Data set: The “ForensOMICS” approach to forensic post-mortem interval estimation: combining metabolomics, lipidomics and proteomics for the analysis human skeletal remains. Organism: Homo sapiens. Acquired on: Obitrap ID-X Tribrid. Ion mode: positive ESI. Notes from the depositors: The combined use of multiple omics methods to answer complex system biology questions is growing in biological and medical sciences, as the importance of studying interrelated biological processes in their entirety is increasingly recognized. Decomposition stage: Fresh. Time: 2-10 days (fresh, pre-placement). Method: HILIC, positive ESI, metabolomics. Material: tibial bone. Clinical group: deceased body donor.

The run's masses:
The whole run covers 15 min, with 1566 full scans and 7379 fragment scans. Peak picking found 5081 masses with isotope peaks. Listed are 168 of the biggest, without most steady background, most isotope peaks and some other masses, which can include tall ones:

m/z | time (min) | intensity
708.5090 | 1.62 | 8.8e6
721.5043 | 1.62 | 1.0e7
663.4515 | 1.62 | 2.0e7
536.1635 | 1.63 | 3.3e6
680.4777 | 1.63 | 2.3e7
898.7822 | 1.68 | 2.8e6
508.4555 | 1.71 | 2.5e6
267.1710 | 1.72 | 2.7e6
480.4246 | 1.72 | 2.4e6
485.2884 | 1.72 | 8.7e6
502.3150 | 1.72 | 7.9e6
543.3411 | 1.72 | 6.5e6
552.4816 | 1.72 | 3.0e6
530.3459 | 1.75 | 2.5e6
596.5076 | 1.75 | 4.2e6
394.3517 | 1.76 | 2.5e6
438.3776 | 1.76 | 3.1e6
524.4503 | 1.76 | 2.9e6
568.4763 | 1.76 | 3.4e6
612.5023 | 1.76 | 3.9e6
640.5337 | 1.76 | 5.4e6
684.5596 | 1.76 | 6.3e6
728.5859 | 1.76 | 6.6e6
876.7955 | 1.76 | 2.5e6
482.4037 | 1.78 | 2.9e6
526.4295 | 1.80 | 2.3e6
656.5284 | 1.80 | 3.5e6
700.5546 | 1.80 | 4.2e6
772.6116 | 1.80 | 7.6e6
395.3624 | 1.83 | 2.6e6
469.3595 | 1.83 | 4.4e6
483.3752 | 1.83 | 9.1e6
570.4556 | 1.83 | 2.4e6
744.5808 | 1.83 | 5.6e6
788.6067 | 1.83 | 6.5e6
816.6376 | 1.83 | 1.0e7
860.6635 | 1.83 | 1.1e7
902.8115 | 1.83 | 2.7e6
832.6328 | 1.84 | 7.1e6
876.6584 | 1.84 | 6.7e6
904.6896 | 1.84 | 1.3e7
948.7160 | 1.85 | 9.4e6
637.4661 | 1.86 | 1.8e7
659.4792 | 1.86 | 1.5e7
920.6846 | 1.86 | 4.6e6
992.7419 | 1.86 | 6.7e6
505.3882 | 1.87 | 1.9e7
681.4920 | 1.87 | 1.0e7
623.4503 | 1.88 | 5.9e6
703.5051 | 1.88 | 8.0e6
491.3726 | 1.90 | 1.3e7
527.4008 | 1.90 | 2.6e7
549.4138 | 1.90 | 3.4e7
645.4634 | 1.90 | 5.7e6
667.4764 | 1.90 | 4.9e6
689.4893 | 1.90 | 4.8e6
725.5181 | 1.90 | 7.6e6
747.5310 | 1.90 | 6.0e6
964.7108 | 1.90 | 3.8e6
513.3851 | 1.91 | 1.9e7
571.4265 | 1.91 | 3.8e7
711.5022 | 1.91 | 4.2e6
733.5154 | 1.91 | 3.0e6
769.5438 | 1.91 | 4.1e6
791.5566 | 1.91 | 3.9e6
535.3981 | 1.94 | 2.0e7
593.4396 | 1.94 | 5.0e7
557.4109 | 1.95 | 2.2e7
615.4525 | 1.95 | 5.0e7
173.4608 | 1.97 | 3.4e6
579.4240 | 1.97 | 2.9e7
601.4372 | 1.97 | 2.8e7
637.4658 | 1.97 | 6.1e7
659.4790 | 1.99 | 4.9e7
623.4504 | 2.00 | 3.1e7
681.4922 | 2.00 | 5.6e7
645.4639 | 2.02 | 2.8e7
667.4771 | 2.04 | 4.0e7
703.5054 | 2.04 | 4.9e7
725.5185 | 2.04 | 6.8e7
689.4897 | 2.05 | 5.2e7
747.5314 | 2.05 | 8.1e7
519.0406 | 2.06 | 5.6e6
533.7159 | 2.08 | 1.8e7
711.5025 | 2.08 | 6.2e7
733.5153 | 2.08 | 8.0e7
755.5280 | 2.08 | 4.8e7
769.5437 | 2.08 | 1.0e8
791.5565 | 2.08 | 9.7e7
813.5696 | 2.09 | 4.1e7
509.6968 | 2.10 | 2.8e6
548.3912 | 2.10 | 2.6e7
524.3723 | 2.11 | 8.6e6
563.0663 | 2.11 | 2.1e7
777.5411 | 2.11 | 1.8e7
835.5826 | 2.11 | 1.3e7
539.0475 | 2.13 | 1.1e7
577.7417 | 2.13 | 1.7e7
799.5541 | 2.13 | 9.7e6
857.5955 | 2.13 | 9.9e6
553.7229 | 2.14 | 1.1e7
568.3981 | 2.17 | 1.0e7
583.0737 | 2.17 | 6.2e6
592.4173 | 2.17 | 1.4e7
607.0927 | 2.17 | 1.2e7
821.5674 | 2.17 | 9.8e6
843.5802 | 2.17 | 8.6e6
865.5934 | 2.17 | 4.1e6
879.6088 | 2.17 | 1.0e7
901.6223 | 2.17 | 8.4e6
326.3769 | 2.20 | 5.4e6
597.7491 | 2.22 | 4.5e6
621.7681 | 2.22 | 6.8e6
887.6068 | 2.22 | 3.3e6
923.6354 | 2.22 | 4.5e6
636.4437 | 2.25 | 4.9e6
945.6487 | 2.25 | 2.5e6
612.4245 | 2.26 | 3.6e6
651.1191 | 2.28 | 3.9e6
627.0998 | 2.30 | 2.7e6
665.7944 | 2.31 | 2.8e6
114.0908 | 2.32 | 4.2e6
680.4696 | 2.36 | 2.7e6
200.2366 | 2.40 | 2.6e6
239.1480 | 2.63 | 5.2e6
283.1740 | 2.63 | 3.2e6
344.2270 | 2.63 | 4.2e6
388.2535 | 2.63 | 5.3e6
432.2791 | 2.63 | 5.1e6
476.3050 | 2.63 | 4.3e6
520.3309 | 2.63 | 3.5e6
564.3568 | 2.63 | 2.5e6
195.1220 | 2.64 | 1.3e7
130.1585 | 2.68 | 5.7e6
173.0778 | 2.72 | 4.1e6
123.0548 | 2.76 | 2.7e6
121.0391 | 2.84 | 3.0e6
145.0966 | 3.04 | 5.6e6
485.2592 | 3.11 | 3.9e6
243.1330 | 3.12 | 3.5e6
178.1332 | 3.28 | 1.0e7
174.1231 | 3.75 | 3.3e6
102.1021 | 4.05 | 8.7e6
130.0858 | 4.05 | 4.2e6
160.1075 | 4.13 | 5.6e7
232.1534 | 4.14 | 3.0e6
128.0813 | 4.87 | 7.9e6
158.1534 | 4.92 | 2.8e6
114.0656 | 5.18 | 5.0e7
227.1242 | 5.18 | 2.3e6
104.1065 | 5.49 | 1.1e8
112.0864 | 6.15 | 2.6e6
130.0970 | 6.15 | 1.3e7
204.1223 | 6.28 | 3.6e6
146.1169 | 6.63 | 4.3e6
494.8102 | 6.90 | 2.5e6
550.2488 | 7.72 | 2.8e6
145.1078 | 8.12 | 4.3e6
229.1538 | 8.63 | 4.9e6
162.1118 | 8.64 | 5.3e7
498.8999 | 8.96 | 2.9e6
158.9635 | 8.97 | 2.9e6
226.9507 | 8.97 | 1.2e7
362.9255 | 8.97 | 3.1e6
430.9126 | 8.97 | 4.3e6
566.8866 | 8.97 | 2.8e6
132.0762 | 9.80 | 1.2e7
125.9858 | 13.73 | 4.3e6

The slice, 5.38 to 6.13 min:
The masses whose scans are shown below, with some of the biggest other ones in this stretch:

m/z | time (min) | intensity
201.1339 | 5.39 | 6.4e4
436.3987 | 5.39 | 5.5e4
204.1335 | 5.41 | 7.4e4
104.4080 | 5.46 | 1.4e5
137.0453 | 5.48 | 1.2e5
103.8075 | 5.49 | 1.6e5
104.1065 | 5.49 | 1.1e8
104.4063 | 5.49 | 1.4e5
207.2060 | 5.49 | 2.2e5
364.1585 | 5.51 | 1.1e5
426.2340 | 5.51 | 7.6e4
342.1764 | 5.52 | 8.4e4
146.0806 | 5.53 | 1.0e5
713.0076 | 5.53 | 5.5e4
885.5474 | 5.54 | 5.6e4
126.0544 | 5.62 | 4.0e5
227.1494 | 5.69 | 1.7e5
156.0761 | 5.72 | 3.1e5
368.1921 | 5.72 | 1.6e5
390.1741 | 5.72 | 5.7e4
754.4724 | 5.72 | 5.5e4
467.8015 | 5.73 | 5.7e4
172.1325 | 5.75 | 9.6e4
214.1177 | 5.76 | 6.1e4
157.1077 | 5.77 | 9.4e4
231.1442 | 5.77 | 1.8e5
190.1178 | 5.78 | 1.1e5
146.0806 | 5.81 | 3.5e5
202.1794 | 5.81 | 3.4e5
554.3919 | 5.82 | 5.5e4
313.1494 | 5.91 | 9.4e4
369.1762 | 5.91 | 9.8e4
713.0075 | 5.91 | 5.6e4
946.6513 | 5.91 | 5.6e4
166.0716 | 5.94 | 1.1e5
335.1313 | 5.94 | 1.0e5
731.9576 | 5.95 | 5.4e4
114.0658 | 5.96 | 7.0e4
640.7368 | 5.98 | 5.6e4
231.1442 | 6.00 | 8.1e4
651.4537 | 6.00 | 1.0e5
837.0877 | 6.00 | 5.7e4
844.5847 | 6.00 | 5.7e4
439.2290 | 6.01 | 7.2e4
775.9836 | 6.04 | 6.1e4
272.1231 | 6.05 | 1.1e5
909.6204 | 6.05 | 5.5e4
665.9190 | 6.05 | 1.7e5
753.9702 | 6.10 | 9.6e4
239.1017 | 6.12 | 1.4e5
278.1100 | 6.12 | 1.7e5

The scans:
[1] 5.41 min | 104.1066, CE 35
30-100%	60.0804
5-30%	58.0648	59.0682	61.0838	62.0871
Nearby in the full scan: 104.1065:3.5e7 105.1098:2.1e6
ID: Best structure, with high confidence: Choline, C[N+](C)(C)CCO (C5H14NO, [M]+). Likely class: Organonitrogen compounds.
Peak formulas, by exact mass: 60.0804 C3H10N+ protonated trimethylamine; 58.0648 C3H8N+ dimethyliminium
Candidates for C5H14NO [M]+, with the chance of each: Choline, C[N+](C)(C)CCO 0.94; not listed 0.06

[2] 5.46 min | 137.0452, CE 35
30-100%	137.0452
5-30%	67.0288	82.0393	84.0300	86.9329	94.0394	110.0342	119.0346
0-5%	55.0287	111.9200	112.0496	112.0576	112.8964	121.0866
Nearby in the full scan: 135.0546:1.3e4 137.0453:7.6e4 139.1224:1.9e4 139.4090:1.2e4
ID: Likely formula C5H4N4O ([M+H]+, ion C5H5N4O+).
Peak formulas, by exact mass: 137.0452 precursor; 119.0346 C5H3N4+; 110.0342 C4H4N3O+; 94.0394 C4H4N3+; 82.0393 C3H4N3+; 67.0288 C3H3N2+; 55.0287 C2H3N2+

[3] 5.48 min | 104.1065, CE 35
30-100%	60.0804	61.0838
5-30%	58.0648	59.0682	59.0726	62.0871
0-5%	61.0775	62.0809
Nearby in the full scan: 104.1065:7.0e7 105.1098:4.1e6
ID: Best structure, with high confidence: Choline, C[N+](C)(C)CCO (C5H14NO, [M]+). Likely class: Organonitrogen compounds.
Peak formulas, by exact mass: 60.0804 C3H10N+ protonated trimethylamine; 58.0648 C3H8N+ dimethyliminium
Candidates for C5H14NO [M]+, with the chance of each: Choline, C[N+](C)(C)CCO 0.94; not listed 0.06

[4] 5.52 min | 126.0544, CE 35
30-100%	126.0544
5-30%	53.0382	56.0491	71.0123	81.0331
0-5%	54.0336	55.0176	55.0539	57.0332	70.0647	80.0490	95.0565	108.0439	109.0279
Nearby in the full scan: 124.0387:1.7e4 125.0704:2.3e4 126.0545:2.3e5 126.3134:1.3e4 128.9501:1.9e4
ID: Likely formula C6H7NO2 ([M+H]+, ion C6H8NO2+).
Peak formulas, by exact mass: 126.0544 precursor; 109.0279 C6H5O2+; 108.0439 C6H6NO+; 81.0331 C5H5O+; 80.0490 C5H6N+; 71.0123 C3H3O2+; 70.0647 C4H8N+; 57.0332 C3H5O+; 56.0491 C3H6N+; 55.0539 C4H7+; 55.0176 C3H3O+; 54.0336 C3H4N+; 53.0382 C4H5+
Candidates for C6H7NO2 [M+H]+, with the chance of each: 2-methyl-4H-1,4-oxazepin-5-one, CC1=CNC(=O)C=CO1 0.06; Cc1occc(=O)c1N (in silico) 0.04; Cc1c(N)occc1=O (in silico) 0.03; not listed 0.87

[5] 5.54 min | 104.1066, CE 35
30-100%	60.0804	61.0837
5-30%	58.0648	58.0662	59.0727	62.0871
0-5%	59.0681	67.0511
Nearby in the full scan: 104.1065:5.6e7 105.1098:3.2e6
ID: Best structure, with high confidence: Choline, C[N+](C)(C)CCO (C5H14NO, [M]+). Likely class: Organonitrogen compounds.
Peak formulas, by exact mass: 60.0804 C3H10N+ protonated trimethylamine; 58.0648 C3H8N+ dimethyliminium
Candidates for C5H14NO [M]+, with the chance of each: Choline, C[N+](C)(C)CCO 0.94; not listed 0.06

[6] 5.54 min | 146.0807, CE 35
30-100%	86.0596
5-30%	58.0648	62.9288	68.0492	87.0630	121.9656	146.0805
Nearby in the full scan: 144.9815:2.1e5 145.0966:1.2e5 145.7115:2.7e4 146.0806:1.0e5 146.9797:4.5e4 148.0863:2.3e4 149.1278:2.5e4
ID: Likely formula C6H11NO3 ([M+H]+, ion C6H12NO3+).
Peak formulas, by exact mass: 146.0805 precursor; 86.0596 C4H8NO+; 68.0492 C4H6N+; 58.0648 C3H8N+
Candidates for C6H11NO3 [M+H]+, with the chance of each: COC(=O)C1CC(O)CN1 0.43; not listed 0.57

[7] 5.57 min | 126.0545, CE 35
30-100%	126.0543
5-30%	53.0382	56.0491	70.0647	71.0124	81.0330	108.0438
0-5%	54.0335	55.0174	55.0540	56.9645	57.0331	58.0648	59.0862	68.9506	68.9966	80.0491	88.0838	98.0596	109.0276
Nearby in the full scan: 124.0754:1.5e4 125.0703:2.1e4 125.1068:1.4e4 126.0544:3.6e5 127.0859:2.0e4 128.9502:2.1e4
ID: Likely formula C6H7NO2 ([M+H]+, ion C6H8NO2+).
Peak formulas, by exact mass: 126.0543 precursor; 109.0276 C6H5O2+; 108.0438 C6H6NO+; 98.0596 C5H8NO+; 81.0330 C5H5O+; 80.0491 C5H6N+; 71.0124 C3H3O2+; 70.0647 C4H8N+; 68.9966 C3HO2+; 57.0331 C3H5O+; 56.0491 C3H6N+; 55.0540 C4H7+; 55.0174 C3H3O+; 54.0335 C3H4N+; 53.0382 C4H5+
Candidates for C6H7NO2 [M+H]+, with the chance of each: 2-methyl-4H-1,4-oxazepin-5-one, CC1=CNC(=O)C=CO1 0.06; Cc1occc(=O)c1N (in silico) 0.04; Cc1c(N)occc1=O (in silico) 0.03; not listed 0.87

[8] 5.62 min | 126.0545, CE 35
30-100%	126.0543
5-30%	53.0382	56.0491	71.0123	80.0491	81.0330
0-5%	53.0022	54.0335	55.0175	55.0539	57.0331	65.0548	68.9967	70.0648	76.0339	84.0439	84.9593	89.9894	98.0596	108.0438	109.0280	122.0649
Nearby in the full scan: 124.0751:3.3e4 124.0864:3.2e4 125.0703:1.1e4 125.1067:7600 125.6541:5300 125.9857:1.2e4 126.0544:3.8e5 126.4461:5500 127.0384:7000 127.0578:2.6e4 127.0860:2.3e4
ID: Likely formula C6H7NO2 ([M+H]+, ion C6H8NO2+).
Peak formulas, by exact mass: 126.0543 precursor; 109.0280 C6H5O2+; 108.0438 C6H6NO+; 98.0596 C5H8NO+; 84.0439 C4H6NO+; 81.0330 C5H5O+; 80.0491 C5H6N+; 71.0123 C3H3O2+; 70.0648 C4H8N+; 68.9967 C3HO2+; 57.0331 C3H5O+; 56.0491 C3H6N+; 55.0539 C4H7+; 55.0175 C3H3O+; 54.0335 C3H4N+; 53.0382 C4H5+; 53.0022 C3HO+
Candidates for C6H7NO2 [M+H]+, with the chance of each: 2-methyl-4H-1,4-oxazepin-5-one, CC1=CNC(=O)C=CO1 0.06; Cc1occc(=O)c1N (in silico) 0.04; Cc1c(N)occc1=O (in silico) 0.03; not listed 0.87

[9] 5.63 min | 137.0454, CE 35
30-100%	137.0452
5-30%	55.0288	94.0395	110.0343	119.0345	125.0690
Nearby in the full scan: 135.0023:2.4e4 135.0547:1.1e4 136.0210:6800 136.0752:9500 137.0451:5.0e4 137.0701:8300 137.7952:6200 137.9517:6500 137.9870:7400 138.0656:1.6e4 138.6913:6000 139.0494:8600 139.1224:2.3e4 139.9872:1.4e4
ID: Likely formula C5H4N4O ([M+H]+, ion C5H5N4O+).
Peak formulas, by exact mass: 137.0452 precursor; 119.0345 C5H3N4+; 110.0343 C4H4N3O+; 94.0395 C4H4N3+; 55.0288 C2H3N2+
Candidates for C5H4N4O [M+H]+, with the chance of each: Hypoxanthine, Oc1ncnc2nc[nH]c12 0.39; Allopurinol, Oc1ncnc2n[nH]cc12 0.12; 2-Hydroxypurine, O=c1ncc2[nH]cnc2[nH]1 0.06; not listed 0.43

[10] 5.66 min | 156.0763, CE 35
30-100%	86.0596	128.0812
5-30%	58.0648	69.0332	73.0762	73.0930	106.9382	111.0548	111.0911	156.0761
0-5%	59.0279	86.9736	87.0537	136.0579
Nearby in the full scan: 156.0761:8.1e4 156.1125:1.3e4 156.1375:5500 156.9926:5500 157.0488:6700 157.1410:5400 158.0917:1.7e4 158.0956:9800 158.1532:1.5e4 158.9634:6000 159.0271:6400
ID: Composition C6H10N3O2+; not identified further.
Peak formulas, by exact mass: 156.0761 precursor; 128.0812 C5H10N3O+; 111.0548 C5H7N2O+; 86.0596 C4H8NO+; 73.0762 C3H9N2+; 69.0332 C4H5O+; 58.0648 C3H8N+

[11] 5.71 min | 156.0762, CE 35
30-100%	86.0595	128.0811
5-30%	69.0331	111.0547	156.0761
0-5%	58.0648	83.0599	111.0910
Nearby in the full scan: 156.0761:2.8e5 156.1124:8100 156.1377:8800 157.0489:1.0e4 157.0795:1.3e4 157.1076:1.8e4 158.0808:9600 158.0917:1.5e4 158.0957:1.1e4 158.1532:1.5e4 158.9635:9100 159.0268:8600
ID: Composition C6H10N3O2+; not identified further.
Peak formulas, by exact mass: 156.0761 precursor; 128.0811 C5H10N3O+; 111.0547 C5H7N2O+; 86.0595 C4H8NO+; 69.0331 C4H5O+; 58.0648 C3H8N+

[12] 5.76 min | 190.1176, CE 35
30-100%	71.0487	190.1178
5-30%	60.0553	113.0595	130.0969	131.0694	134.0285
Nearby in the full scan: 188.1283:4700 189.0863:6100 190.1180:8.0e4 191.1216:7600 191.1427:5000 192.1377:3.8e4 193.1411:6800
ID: Likely formula C7H15N3O3 ([M+H]+, ion C7H16N3O3+).
Peak formulas, by exact mass: 190.1178 precursor; 131.0694 C6H11O3+; 130.0969 C5H12N3O+; 113.0595 C6H9O2+; 71.0487 C4H7O+
Candidates for C7H15N3O3 [M+H]+, with the chance of each: COC(=O)C(O)CCCNC(=N)N (in silico) 0.15; CC(=O)OC(CO)CCNC(=N)N (in silico) 0.03; not listed 0.82

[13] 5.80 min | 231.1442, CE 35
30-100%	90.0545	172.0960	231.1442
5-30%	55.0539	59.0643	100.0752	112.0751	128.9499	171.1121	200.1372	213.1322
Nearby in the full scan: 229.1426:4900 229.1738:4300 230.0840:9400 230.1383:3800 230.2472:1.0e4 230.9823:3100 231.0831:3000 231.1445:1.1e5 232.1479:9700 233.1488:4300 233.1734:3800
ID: Likely formula C9H18N4O3 ([M+H]+, ion C9H19N4O3+). Likely class: Carboxylic acids and derivatives.
Peak formulas, by exact mass: 231.1442 precursor; 172.0960 C8H14NO3+; 171.1121 C8H15N2O2+; 112.0751 C6H10NO+; 100.0752 C5H10NO+; 90.0545 C3H8NO2+; 55.0539 C4H7+
Candidates for C9H18N4O3 [M+H]+, with the chance of each: COC(=O)CNC(=O)CCCCN=C(N)N (in silico) 0.09; NC(N)=NCCCCC(=O)NCCC(=O)O (in silico) 0.08; not listed 0.83

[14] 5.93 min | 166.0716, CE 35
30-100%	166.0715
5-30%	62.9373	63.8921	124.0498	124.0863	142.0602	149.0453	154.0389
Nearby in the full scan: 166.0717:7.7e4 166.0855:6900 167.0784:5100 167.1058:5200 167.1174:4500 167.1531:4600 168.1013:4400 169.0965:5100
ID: Likely formula C6H7N5O ([M+H]+, ion C6H8N5O+).
Peak formulas, by exact mass: 166.0715 precursor; 149.0453 C6H5N4O+; 124.0498 C5H6N3O+
Candidates for C6H7N5O [M+H]+, with the chance of each: 7-MeG, Cn1cnc2nc(N)nc(O)c21 0.49; 9-Methylguanine, Cn1cnc2c(O)nc(N)nc21 0.09; not listed 0.42

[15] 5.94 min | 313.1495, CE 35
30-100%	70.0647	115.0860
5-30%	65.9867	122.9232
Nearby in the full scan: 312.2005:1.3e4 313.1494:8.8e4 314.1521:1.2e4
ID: Best ion formula, uncertain: C13H21N4O5+.
Peak formulas, by exact mass: 115.0860 C5H11N2O+; 70.0647 C4H8N+
Candidates for C13H20N4O5 [M+H]+, with the chance of each: C=C(NC(=O)CCC(N)C(=O)O)C(=O)N1CCCC1C(N)=O (in silico) 0.07; CC=C(NC=O)C(=O)NC(CO)C(=O)N1CCCC1C(N)=O (in silico) 0.03; C=C(NC(=O)CNC(=O)C(C)O)C(=O)N1CCCC1C(N)=O (in silico) 0.03; not listed 0.87

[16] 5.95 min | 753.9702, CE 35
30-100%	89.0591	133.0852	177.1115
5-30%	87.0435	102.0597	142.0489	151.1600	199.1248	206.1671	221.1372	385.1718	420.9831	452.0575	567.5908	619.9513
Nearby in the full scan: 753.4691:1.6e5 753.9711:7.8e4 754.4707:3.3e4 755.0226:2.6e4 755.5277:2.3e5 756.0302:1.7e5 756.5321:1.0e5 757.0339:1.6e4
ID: Unknown. The spectrum may be mixed.

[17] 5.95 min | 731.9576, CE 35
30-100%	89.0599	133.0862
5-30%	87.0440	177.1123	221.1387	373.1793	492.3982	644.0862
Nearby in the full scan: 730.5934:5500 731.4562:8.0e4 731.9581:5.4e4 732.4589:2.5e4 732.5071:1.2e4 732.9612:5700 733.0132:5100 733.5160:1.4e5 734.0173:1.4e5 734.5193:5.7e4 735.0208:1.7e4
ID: No confident match or formula. The spectrum may be mixed.

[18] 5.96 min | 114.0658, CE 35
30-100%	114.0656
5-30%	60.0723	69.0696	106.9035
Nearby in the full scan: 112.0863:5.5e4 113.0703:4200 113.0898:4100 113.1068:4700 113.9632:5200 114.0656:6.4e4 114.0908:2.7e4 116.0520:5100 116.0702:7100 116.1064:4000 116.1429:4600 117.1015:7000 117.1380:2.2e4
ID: Best ion formula, uncertain: C4H8N3O+. A better scan would help confirm this.

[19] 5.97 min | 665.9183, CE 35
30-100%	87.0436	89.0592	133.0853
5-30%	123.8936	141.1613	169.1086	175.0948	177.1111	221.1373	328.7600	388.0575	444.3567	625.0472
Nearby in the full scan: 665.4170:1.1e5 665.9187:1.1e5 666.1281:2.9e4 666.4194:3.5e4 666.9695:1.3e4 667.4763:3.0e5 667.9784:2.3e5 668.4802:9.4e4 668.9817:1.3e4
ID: No annotation. The spectrum may be mixed.

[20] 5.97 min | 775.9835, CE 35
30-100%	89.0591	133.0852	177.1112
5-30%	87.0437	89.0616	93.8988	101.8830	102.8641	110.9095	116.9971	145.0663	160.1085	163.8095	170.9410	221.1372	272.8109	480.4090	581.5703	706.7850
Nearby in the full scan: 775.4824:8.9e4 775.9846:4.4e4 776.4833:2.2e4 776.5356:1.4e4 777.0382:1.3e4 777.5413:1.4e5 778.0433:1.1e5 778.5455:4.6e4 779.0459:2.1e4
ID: No annotation. The spectrum may be mixed.

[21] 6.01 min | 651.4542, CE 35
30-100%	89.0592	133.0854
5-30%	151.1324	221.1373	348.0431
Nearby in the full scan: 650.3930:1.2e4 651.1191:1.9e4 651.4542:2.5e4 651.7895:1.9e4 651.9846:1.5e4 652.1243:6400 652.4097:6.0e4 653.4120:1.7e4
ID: Not annotated. The spectrum may be mixed.

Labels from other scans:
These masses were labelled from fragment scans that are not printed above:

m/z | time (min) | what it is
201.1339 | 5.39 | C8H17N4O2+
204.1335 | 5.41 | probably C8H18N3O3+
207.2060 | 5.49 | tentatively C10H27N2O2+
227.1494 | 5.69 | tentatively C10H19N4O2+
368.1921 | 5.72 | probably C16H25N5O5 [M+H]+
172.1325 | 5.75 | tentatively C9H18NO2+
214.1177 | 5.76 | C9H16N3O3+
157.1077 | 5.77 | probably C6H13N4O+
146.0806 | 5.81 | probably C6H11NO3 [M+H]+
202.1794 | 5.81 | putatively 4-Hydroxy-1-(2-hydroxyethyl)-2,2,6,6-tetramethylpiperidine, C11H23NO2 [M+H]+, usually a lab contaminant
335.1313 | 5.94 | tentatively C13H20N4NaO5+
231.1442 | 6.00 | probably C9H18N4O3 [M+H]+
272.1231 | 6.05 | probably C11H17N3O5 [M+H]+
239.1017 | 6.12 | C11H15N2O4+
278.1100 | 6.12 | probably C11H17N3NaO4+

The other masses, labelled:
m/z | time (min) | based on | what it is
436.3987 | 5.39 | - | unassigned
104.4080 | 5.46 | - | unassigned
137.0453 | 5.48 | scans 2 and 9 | probably C5H4N4O [M+H]+
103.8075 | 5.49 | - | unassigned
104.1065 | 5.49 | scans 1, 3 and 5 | Choline, C5H14NO [M]+
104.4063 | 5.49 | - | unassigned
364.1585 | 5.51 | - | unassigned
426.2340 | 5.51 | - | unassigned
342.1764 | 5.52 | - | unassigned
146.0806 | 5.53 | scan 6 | probably C6H11NO3 [M+H]+
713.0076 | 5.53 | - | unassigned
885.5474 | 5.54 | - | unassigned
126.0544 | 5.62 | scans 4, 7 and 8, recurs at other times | probably C6H7NO2 [M+H]+ (perhaps background, or a peak's tail)
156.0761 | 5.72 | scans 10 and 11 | C6H10N3O2+
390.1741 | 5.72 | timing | probably [M+Na]+ of the molecule that gives 368.1921 (C16H25N5O5)
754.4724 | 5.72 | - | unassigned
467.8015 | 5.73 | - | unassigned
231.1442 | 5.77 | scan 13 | probably C9H18N4O3 [M+H]+
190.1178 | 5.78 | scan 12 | probably C7H15N3O3 [M+H]+
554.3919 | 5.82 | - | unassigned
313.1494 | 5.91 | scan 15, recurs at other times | tentatively C13H21N4O5+ (perhaps background, or a peak's tail)
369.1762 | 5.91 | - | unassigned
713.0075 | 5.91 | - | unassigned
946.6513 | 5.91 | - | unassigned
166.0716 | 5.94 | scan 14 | probably C6H7N5O [M+H]+
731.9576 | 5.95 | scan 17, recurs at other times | unassigned (perhaps background, or a peak's tail)
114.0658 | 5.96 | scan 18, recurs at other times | tentatively C4H8N3O+ (perhaps background, or a peak's tail)
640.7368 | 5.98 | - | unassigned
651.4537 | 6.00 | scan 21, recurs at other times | unassigned (perhaps background, or a peak's tail)
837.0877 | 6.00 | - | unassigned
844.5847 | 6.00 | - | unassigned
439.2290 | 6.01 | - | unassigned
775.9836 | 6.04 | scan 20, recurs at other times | unassigned (perhaps background, or a peak's tail)
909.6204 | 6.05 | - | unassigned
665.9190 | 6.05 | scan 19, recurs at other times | unassigned (perhaps background, or a peak's tail)
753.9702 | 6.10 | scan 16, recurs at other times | unassigned (perhaps background, or a peak's tail)

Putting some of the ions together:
- At 5.72 min, 2 masses probably come from one molecule, C16H25N5O5: 368.1921 [M+H]+ and 390.1741 [M+Na]+.